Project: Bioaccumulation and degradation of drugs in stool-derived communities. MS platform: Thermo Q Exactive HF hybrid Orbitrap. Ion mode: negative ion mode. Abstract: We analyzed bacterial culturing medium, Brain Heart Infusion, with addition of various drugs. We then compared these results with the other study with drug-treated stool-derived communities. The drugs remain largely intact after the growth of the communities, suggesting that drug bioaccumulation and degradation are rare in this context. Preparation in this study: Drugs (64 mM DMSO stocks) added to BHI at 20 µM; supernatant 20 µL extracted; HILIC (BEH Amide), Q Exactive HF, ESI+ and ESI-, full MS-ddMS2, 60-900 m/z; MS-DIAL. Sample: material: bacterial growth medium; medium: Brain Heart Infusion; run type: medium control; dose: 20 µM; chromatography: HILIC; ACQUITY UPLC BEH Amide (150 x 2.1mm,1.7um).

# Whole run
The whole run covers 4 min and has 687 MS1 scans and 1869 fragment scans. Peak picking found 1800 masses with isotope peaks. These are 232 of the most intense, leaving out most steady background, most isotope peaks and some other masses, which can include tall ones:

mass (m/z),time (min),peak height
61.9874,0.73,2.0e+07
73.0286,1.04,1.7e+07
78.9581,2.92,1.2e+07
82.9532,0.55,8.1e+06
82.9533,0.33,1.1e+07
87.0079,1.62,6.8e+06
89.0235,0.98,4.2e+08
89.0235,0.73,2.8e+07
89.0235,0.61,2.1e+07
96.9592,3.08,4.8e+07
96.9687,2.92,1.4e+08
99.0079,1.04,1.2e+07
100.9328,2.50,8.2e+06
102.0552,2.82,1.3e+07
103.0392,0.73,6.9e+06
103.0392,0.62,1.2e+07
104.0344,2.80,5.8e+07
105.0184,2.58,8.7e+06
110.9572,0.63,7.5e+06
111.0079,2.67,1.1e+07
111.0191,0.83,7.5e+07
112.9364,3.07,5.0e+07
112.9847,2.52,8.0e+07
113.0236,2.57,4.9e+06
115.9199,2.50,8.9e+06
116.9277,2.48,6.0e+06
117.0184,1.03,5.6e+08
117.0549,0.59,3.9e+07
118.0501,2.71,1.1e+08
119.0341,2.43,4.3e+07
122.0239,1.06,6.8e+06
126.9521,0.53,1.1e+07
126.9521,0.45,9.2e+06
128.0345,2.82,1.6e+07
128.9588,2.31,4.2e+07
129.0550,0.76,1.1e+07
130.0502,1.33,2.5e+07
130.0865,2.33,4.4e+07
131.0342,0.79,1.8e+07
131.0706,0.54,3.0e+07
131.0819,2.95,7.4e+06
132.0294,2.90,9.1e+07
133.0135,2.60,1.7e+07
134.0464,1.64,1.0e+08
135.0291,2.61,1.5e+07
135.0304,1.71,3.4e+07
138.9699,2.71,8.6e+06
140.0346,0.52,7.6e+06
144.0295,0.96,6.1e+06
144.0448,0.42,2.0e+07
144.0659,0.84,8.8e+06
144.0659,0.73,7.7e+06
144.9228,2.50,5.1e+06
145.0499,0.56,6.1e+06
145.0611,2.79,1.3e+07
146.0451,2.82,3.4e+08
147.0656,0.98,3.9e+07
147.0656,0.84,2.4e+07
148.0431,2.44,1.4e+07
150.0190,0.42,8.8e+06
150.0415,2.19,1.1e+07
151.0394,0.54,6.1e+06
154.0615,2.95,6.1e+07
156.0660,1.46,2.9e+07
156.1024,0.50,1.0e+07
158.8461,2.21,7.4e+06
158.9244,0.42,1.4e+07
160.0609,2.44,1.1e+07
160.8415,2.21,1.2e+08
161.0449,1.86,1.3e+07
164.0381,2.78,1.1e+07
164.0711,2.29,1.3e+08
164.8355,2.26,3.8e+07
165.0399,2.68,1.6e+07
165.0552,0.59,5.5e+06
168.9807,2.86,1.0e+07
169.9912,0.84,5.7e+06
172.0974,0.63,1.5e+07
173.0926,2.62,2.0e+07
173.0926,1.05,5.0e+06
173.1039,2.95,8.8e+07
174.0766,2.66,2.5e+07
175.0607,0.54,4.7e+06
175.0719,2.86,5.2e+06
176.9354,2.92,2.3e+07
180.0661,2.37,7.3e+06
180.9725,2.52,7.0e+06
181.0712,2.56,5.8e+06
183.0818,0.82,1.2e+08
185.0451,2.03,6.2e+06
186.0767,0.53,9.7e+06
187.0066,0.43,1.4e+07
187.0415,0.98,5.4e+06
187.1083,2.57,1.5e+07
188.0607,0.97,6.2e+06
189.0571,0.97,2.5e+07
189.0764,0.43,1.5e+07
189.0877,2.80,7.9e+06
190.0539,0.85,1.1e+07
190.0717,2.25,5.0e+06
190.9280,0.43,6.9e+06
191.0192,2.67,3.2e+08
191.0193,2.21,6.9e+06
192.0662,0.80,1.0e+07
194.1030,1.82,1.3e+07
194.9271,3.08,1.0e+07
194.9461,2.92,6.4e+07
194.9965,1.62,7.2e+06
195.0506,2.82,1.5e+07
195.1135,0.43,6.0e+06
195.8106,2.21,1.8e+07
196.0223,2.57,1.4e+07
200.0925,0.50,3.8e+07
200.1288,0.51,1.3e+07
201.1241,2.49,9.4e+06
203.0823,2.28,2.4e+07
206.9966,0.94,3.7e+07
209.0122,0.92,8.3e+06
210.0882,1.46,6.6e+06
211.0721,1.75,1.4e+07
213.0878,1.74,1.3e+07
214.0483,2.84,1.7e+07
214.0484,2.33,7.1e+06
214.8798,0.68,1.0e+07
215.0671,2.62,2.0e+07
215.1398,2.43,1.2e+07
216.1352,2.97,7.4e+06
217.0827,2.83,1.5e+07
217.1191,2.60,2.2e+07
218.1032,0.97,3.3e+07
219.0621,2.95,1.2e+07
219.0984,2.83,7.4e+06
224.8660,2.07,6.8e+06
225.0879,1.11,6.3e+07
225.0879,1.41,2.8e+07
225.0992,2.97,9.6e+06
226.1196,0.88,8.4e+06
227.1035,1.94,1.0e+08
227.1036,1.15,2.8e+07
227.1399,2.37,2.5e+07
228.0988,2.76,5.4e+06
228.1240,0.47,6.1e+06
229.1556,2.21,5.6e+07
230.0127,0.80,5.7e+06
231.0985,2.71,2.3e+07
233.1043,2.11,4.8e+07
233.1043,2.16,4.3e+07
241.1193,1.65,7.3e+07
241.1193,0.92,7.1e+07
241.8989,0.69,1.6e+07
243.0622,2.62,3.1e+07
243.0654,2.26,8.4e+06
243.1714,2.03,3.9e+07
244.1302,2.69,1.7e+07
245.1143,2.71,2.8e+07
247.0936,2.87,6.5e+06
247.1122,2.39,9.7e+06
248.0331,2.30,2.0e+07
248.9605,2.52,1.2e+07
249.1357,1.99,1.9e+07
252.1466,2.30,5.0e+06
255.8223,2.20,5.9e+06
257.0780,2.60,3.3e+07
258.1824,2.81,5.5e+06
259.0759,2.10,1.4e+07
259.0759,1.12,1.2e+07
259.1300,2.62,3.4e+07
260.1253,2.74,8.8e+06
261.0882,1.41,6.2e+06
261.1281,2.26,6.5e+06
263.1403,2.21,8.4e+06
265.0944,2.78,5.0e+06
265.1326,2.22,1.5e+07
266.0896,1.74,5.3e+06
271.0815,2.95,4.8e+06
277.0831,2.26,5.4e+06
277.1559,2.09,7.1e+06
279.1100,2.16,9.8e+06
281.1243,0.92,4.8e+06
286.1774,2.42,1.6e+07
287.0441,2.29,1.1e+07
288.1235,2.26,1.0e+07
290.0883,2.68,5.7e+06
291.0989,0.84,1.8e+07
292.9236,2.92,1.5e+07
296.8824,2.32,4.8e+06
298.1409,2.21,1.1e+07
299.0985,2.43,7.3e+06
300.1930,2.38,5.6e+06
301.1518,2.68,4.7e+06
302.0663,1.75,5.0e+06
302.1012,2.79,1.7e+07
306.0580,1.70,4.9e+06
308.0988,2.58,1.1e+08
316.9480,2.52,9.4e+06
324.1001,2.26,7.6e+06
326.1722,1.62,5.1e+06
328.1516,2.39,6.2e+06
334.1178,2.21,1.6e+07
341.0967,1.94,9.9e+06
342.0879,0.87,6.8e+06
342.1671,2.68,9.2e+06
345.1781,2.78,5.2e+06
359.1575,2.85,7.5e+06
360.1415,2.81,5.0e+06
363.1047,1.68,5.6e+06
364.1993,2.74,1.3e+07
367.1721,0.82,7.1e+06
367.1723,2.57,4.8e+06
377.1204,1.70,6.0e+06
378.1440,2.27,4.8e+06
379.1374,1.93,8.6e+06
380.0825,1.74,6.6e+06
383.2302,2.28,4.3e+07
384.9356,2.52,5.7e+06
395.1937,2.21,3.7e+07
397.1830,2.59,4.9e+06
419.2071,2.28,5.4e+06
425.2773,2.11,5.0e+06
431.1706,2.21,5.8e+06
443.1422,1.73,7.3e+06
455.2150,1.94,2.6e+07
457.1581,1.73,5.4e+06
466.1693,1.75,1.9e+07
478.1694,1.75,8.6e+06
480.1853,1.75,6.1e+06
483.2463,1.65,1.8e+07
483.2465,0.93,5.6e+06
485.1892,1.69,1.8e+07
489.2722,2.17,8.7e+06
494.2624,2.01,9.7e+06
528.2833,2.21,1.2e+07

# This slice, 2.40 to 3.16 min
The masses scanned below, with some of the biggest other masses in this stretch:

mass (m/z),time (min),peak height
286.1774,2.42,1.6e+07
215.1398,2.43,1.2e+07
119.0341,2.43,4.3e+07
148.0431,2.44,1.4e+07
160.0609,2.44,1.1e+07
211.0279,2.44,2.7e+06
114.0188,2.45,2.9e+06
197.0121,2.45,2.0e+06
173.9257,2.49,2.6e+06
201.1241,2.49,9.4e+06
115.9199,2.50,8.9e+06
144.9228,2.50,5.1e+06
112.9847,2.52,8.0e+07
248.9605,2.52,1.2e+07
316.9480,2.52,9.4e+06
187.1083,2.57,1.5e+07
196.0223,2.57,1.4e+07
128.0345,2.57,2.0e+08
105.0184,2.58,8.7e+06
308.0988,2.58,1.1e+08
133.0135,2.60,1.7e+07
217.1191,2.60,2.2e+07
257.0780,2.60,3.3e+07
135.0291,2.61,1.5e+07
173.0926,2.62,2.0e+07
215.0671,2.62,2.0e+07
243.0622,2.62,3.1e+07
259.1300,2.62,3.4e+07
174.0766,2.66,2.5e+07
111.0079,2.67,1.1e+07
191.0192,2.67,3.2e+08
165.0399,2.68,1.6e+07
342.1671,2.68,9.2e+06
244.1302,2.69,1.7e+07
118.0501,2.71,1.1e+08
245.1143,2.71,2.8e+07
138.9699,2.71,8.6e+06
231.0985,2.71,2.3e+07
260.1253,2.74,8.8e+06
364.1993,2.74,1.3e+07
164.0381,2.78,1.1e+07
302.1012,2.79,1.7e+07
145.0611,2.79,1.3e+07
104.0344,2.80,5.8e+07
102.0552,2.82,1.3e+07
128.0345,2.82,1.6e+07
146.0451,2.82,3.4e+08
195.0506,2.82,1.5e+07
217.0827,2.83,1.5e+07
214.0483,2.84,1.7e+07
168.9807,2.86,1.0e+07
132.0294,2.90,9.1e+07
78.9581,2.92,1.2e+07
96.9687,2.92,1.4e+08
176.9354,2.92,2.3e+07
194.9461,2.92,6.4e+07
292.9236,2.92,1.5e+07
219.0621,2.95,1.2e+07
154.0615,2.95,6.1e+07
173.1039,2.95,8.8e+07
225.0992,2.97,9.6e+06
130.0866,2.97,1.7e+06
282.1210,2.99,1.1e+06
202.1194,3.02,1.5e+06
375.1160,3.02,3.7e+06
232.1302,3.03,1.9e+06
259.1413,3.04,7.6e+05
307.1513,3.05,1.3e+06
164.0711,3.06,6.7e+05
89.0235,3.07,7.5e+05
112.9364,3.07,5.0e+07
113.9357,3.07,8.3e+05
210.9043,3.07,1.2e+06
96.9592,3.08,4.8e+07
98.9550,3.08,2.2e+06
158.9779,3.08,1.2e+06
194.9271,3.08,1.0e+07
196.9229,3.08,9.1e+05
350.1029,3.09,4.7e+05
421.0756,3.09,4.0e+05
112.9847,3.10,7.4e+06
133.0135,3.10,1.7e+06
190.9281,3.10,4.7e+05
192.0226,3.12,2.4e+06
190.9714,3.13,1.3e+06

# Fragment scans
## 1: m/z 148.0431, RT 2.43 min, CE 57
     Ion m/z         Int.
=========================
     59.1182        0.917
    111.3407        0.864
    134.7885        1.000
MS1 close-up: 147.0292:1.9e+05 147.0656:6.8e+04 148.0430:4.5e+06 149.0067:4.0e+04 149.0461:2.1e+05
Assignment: Ion formula probably C5H10NO2S-. A better scan would help confirm this. Some main peaks are unassigned, so the spectrum may be mixed.

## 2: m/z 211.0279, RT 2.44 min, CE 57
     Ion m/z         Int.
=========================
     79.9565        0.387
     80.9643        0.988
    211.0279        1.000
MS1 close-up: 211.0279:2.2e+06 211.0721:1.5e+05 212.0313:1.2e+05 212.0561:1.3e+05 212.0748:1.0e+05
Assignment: Likely formula C6H12O6S ([M-H]-, ion C6H11O6S-). (p = 0.72).
Annotated peaks: 80.9643 HO3S-; 211.0279 C6H11O6S- precursor

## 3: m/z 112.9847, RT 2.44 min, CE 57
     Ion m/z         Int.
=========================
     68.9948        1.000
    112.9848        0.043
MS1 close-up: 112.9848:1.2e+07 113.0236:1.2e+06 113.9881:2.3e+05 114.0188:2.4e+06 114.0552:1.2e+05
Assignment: [M-H]- of C2HF3O2, probably Trifluoroacetic acid, O=C(O)C(F)(F)F. (p = 0.82). Likely class: Carboxylic acids and derivatives.
Annotated peaks: 68.9948 CF3-; 112.9848 C2F3O2- precursor
Possible structures for C2HF3O2 [M-H]- (probability): 82% Trifluoroacetic acid, O=C(O)C(F)(F)F; 18% other

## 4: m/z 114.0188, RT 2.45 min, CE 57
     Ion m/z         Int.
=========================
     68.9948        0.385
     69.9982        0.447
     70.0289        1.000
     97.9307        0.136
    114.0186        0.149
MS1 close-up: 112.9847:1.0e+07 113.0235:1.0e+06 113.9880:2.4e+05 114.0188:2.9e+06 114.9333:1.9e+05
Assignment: Likely formula C4H5NO3 ([M-H]-, ion C4H4NO3-). (p = 0.81).
Annotated peaks: 70.0289 C3H4NO-; 114.0186 C4H4NO3- precursor
Possible structures for C4H5NO3 [M-H]- (probability): 37% Maleamic acid, NC(=O)C=CC(=O)O; 5% 4-hydroxyiminobut-2-enoic acid, O=C(O)C=CC=NO; 5% 4-oxoazetidine-2-carboxylic acid, O=C1CC(C(=O)O)N1; 53% other

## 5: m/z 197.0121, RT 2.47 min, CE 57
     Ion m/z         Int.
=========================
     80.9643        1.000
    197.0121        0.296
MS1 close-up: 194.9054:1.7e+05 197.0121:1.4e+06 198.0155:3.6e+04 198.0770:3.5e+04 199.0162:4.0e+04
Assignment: Likely formula C5H10O6S ([M-H]-, ion C5H9O6S-). (p = 0.88).
Annotated peaks: 80.9643 HO3S-; 197.0121 C5H9O6S- precursor

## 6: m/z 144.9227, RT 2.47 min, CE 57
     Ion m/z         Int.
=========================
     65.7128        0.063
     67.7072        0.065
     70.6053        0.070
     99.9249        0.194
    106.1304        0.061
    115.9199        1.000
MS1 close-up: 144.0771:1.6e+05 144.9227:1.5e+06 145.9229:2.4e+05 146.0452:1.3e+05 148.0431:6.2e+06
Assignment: Probably not a sample metabolite as such: iron adduct ion, FeC2HO4-. A better scan would help confirm this. (p = 0.91)

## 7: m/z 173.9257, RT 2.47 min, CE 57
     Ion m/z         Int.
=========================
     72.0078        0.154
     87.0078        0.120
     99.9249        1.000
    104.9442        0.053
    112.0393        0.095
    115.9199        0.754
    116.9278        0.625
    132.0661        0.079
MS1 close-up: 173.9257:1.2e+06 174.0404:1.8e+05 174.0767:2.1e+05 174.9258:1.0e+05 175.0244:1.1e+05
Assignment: Likely metal adduct ion. (p = 0.86)

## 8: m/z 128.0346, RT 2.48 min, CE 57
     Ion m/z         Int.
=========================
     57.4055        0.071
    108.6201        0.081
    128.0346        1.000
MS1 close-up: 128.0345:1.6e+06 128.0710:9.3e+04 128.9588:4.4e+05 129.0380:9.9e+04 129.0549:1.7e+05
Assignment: The ion is C5H6NO3-. A better scan would help confirm this.

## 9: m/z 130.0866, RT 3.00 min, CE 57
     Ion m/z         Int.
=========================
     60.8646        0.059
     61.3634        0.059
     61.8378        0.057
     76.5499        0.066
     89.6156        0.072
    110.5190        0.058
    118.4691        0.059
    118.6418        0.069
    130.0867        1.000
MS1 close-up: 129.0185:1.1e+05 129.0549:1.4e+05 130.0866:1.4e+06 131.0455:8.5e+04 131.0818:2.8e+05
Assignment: Ion formula probably C6H12NO2-. A better scan would help confirm this.

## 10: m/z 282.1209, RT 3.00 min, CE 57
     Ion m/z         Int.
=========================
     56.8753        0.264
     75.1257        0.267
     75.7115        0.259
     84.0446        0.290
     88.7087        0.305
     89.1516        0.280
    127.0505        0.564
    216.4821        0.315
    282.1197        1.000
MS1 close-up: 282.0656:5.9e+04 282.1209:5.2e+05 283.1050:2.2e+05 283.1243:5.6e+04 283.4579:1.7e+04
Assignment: Ion formula probably C11H16N5O4-. A better scan would help confirm this.

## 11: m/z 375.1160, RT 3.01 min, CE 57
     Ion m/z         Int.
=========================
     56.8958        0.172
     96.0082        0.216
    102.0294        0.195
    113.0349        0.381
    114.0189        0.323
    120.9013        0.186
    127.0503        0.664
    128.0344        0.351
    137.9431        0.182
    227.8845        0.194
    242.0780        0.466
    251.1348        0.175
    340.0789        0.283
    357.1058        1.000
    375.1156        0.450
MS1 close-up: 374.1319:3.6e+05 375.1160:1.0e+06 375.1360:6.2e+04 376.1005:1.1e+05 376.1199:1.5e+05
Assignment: [M-H]- of C13H20N4O9; probably Asp-Glu-Asn, NC(=O)CC(NC(=O)C(CCC(=O)O)NC(=O)C(N)CC(=O)O)C(=O)O or a near isomer. (p = 0.72). Likely class: Polypeptides.
Annotated peaks: 96.0082 C4H2NO2-; 113.0349 C4H5N2O2-; 114.0189 C4H4NO3-; 127.0503 C5H7N2O2-; 128.0344 C5H6NO3-; 340.0789 C13H14N3O8-; 357.1058 C13H17N4O8-; 375.1156 C13H19N4O9- precursor

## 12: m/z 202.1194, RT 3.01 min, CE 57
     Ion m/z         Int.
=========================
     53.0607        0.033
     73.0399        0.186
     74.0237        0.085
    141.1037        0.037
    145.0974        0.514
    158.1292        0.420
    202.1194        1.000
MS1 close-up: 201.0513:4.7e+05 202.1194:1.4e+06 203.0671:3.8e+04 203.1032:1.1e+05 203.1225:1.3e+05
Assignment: [M-H]- of C8H17N3O3; probably GK dipeptide, NCCCCC(NC(=O)CN)C(=O)O or a near isomer. (p = 0.72). Likely class: Carboxylic acids and derivatives.
Annotated peaks: 73.0399 C2H5N2O-; 74.0237 C2H4NO2-; 141.1037 C7H13N2O-; 145.0974 C6H13N2O2-; 158.1292 C7H16N3O-; 202.1194 C8H16N3O3- precursor

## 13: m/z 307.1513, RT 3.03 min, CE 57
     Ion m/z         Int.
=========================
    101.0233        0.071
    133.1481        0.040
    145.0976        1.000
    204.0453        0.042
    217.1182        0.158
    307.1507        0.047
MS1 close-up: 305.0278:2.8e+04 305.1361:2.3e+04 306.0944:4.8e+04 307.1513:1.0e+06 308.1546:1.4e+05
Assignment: [M-H]- of C12H24N2O7, probably fructosyl-lysine, NC(CCCCNCC(=O)C(O)C(O)C(O)CO)C(=O)O. (p = 0.85). Likely class: Carboxylic acids and derivatives.
Annotated peaks: 101.0233 C4H5O3-; 145.0976 C6H13N2O2-; 217.1182 C9H17N2O4-; 307.1507 C12H23N2O7- precursor
Possible structures for C12H24N2O7 [M-H]- (probability): 85% fructosyl-lysine, NC(CCCCNCC(=O)C(O)C(O)C(O)CO)C(=O)O; 15% other

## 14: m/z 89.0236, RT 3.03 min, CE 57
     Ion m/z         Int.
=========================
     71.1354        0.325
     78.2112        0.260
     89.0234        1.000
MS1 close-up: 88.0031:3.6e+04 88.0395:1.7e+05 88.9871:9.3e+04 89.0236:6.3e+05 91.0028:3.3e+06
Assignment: The ion is C3H5O3-. May be an in-source fragment.

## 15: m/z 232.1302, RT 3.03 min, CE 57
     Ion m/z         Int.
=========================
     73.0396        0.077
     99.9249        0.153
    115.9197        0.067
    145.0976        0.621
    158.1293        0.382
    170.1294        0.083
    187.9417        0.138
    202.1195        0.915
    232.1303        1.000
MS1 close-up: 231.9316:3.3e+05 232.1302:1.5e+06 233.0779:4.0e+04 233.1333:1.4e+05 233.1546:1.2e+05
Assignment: [M-H]- of C9H19N3O4; a weak lead is Seryl-lysine, NCCCCC(NC(=O)C(N)CO)C(=O)O or something close to it. (p = 0.69). Likely class: Carboxylic acids and derivatives.
Annotated peaks: 73.0396 C2H5N2O-; 145.0976 C6H13N2O2-; 158.1293 C7H16N3O-; 170.1294 C8H16N3O-; 202.1195 C8H16N3O3-; 232.1303 C9H18N3O4- precursor

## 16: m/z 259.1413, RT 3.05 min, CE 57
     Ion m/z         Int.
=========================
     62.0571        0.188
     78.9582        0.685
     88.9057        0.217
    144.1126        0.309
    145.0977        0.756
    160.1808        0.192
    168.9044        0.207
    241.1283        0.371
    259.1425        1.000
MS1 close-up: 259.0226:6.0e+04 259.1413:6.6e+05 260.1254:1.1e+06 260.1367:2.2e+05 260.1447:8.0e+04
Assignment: Mass differences fit H2O to 241.1283.

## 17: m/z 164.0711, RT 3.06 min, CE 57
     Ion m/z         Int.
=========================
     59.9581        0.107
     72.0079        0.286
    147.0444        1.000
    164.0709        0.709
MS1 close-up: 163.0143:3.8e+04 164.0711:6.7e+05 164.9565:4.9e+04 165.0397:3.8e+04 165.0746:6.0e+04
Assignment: Likely formula C9H11NO2 ([M-H]-, ion C9H10NO2-). (p = 0.83).
Annotated peaks: 72.0079 C2H2NO2-; 147.0444 C9H7O2-; 164.0709 C9H10NO2- precursor
Possible structures for C9H11NO2 [M-H]- (probability): 30% Phenylalanine, NC(Cc1ccccc1)C(=O)O; 70% other

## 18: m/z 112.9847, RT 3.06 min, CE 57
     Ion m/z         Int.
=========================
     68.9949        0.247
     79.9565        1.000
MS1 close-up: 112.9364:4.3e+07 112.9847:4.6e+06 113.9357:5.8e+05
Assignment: Ion formula probably C2F3O2-. A better scan would help confirm this. The spectrum may be mixed.

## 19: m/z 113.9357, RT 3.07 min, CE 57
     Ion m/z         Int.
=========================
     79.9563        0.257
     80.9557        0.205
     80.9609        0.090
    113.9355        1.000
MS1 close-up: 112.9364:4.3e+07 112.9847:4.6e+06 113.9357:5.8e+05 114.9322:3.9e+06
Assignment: Likely inorganic or metal-containing ion. A better scan would help confirm this. (p = 0.78)

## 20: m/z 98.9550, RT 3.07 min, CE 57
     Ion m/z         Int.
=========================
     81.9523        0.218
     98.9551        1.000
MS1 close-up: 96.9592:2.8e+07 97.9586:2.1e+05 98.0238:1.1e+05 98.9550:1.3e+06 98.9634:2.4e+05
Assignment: Likely inorganic or metal-containing ion. A better scan would help confirm this. (p = 0.78)

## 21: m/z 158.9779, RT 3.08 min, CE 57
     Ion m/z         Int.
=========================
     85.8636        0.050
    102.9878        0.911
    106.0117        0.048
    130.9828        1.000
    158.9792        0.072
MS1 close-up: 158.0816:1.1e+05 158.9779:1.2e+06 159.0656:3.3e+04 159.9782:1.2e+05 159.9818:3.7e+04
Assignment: Probably not a sample metabolite as such: magnesium adduct ion, MgC3H3O6-. A better scan would help confirm this. (p = 0.84)

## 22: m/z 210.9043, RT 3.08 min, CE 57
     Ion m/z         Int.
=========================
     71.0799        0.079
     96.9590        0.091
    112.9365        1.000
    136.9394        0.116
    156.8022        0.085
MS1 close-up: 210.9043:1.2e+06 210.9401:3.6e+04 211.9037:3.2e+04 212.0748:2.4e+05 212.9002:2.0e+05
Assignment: Likely inorganic or metal-containing ion. (p = 0.80)

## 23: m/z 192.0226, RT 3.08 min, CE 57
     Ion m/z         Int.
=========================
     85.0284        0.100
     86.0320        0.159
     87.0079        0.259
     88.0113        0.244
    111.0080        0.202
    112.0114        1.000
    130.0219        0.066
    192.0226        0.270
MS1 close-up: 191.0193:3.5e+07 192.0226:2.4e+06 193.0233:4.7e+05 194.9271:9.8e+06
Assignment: The ion is C6H7O7-. The selected precursor is its M+1 isotope peak.

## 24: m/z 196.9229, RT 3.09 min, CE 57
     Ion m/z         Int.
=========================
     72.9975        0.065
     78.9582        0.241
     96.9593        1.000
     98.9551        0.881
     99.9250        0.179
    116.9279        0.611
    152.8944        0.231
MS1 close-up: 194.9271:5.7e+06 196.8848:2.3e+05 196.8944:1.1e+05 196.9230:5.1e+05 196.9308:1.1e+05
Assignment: Likely inorganic or metal-containing ion. (p = 0.80)

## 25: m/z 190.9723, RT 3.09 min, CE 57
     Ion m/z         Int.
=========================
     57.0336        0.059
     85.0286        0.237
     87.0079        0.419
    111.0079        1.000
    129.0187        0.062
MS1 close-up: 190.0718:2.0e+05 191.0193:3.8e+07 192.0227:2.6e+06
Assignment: Unassigned. The spectrum may be mixed.

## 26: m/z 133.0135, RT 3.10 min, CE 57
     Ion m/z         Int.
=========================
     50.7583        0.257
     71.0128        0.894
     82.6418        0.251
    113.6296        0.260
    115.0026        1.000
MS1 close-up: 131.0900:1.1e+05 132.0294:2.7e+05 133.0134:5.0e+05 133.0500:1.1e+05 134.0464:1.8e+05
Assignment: The ion is C4H5O5-. (p = 0.92).
Annotated peaks: 71.0128 C3H3O2-; 115.0026 C4H3O4-

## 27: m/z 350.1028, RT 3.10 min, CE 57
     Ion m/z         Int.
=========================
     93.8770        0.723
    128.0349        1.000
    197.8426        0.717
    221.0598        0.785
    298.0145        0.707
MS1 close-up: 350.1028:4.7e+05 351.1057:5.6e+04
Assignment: Ion formula probably C20H16NO5-. A better scan would help confirm this. Some main peaks are unassigned, so the spectrum may be mixed.

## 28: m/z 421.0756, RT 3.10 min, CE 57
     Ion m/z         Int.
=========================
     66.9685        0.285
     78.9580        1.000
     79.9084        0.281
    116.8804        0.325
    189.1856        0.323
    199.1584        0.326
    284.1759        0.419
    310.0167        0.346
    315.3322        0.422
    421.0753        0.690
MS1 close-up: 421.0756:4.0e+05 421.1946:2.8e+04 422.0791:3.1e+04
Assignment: The ion is C12H22O14P-. A better scan would help confirm this. Some main peaks are unassigned, so the spectrum may be mixed.

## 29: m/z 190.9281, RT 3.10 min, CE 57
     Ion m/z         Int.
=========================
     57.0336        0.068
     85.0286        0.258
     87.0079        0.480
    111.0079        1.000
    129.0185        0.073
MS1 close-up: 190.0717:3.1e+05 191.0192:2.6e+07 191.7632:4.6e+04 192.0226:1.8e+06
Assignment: Likely inorganic or metal-containing ion. A better scan would help confirm this. (p = 0.78) The spectrum may be mixed.

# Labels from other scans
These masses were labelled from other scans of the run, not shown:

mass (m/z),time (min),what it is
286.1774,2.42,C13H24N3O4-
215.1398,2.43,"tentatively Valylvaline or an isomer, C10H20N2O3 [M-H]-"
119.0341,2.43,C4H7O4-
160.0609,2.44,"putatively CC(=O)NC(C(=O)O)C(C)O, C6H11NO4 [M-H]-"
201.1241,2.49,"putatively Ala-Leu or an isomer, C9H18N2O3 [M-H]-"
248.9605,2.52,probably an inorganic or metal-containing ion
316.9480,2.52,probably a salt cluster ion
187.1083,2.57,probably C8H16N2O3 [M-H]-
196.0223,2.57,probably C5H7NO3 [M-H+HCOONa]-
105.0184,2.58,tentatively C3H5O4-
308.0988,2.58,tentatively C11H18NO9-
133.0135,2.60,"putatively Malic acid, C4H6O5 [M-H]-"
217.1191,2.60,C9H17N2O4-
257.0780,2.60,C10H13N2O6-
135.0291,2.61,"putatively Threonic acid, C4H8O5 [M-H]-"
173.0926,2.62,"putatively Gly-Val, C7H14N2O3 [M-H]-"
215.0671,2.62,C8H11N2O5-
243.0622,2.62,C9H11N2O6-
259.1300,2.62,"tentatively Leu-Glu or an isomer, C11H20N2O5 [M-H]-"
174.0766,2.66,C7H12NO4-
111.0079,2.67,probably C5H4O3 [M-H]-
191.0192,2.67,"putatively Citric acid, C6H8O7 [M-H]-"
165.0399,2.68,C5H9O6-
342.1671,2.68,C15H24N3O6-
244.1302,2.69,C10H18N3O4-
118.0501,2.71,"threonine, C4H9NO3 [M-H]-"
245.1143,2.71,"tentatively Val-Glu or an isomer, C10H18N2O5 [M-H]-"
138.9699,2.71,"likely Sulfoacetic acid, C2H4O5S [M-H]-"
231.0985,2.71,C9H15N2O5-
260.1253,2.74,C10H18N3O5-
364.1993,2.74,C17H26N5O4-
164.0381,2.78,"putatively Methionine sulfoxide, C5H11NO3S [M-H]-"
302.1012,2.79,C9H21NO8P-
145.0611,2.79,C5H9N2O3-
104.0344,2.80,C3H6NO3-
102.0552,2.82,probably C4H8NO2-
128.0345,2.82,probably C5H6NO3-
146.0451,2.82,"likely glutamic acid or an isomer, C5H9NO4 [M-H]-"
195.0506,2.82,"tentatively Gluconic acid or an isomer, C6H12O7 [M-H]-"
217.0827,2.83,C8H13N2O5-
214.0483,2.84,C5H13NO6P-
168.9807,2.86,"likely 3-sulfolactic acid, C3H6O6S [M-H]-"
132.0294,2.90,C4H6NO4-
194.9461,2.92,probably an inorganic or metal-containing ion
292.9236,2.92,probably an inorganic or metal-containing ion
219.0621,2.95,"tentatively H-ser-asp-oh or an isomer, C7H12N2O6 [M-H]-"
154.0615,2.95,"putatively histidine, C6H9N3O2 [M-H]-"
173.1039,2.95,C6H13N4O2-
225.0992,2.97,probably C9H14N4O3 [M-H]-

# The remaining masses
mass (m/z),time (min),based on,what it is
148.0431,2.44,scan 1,tentatively C5H10NO2S- (the spectrum may be mixed)
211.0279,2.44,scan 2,probably C6H12O6S [M-H]-
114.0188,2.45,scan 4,probably C4H5NO3 [M-H]-
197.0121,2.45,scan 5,probably C5H10O6S [M-H]-
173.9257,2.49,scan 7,probably a metal adduct ion
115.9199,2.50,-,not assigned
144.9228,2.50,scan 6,probably an iron adduct ion
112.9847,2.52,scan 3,"likely Trifluoroacetic acid, C2HF3O2 [M-H]-, usually a lab contaminant"
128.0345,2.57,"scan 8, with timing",probably [M-H]- of the molecule that gives 196.0223 (C5H7NO3)
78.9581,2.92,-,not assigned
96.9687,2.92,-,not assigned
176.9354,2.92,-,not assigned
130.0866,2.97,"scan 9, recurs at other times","tentatively C6H12NO2- (perhaps background, or a peak's tail)"
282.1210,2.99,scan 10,tentatively C11H16N5O4-
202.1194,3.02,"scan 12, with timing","likely GK dipeptide or an isomer, C8H17N3O3 [M-H]-, though it may just be an in-source fragment of the molecule that gives 232.1302 (tentatively Seryl-lysine or an isomer)"
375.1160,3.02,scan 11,"likely Asp-Glu-Asn or an isomer, C13H20N4O9 [M-H]-"
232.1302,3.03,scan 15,"tentatively Seryl-lysine or an isomer, C9H19N3O4 [M-H]-"
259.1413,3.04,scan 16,not assigned
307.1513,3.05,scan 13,"likely fructosyl-lysine, C12H24N2O7 [M-H]-"
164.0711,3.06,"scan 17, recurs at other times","probably C9H11NO2 [M-H]- (perhaps background, or a peak's tail)"
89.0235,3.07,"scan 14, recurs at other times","probably C3H5O3- (perhaps background, or a peak's tail)"
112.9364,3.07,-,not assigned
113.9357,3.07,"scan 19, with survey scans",probably an isotope peak of 112.9364
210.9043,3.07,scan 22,probably an inorganic or metal-containing ion
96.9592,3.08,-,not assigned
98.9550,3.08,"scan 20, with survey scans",probably an isotope peak of 96.9592
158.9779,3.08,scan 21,probably a magnesium adduct ion
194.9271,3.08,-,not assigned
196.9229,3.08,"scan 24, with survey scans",probably an isotope peak of 194.9271
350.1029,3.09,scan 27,tentatively C20H16NO5- (the spectrum may be mixed)
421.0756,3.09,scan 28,probably C12H22O14P- (the spectrum may be mixed)
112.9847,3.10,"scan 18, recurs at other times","tentatively C2F3O2- (the spectrum may be mixed) (perhaps background, or a peak's tail)"
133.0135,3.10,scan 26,C4H5O5-
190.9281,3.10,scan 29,probably an inorganic or metal-containing ion
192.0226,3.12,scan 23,perhaps an isotope peak of C6H7O7-
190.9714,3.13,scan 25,not assigned

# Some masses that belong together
- At 2.57 min, 2 masses probably come from one molecule, C5H7NO3: 196.0223 [M-H+HCOONa]- and 128.0345 [M-H]-.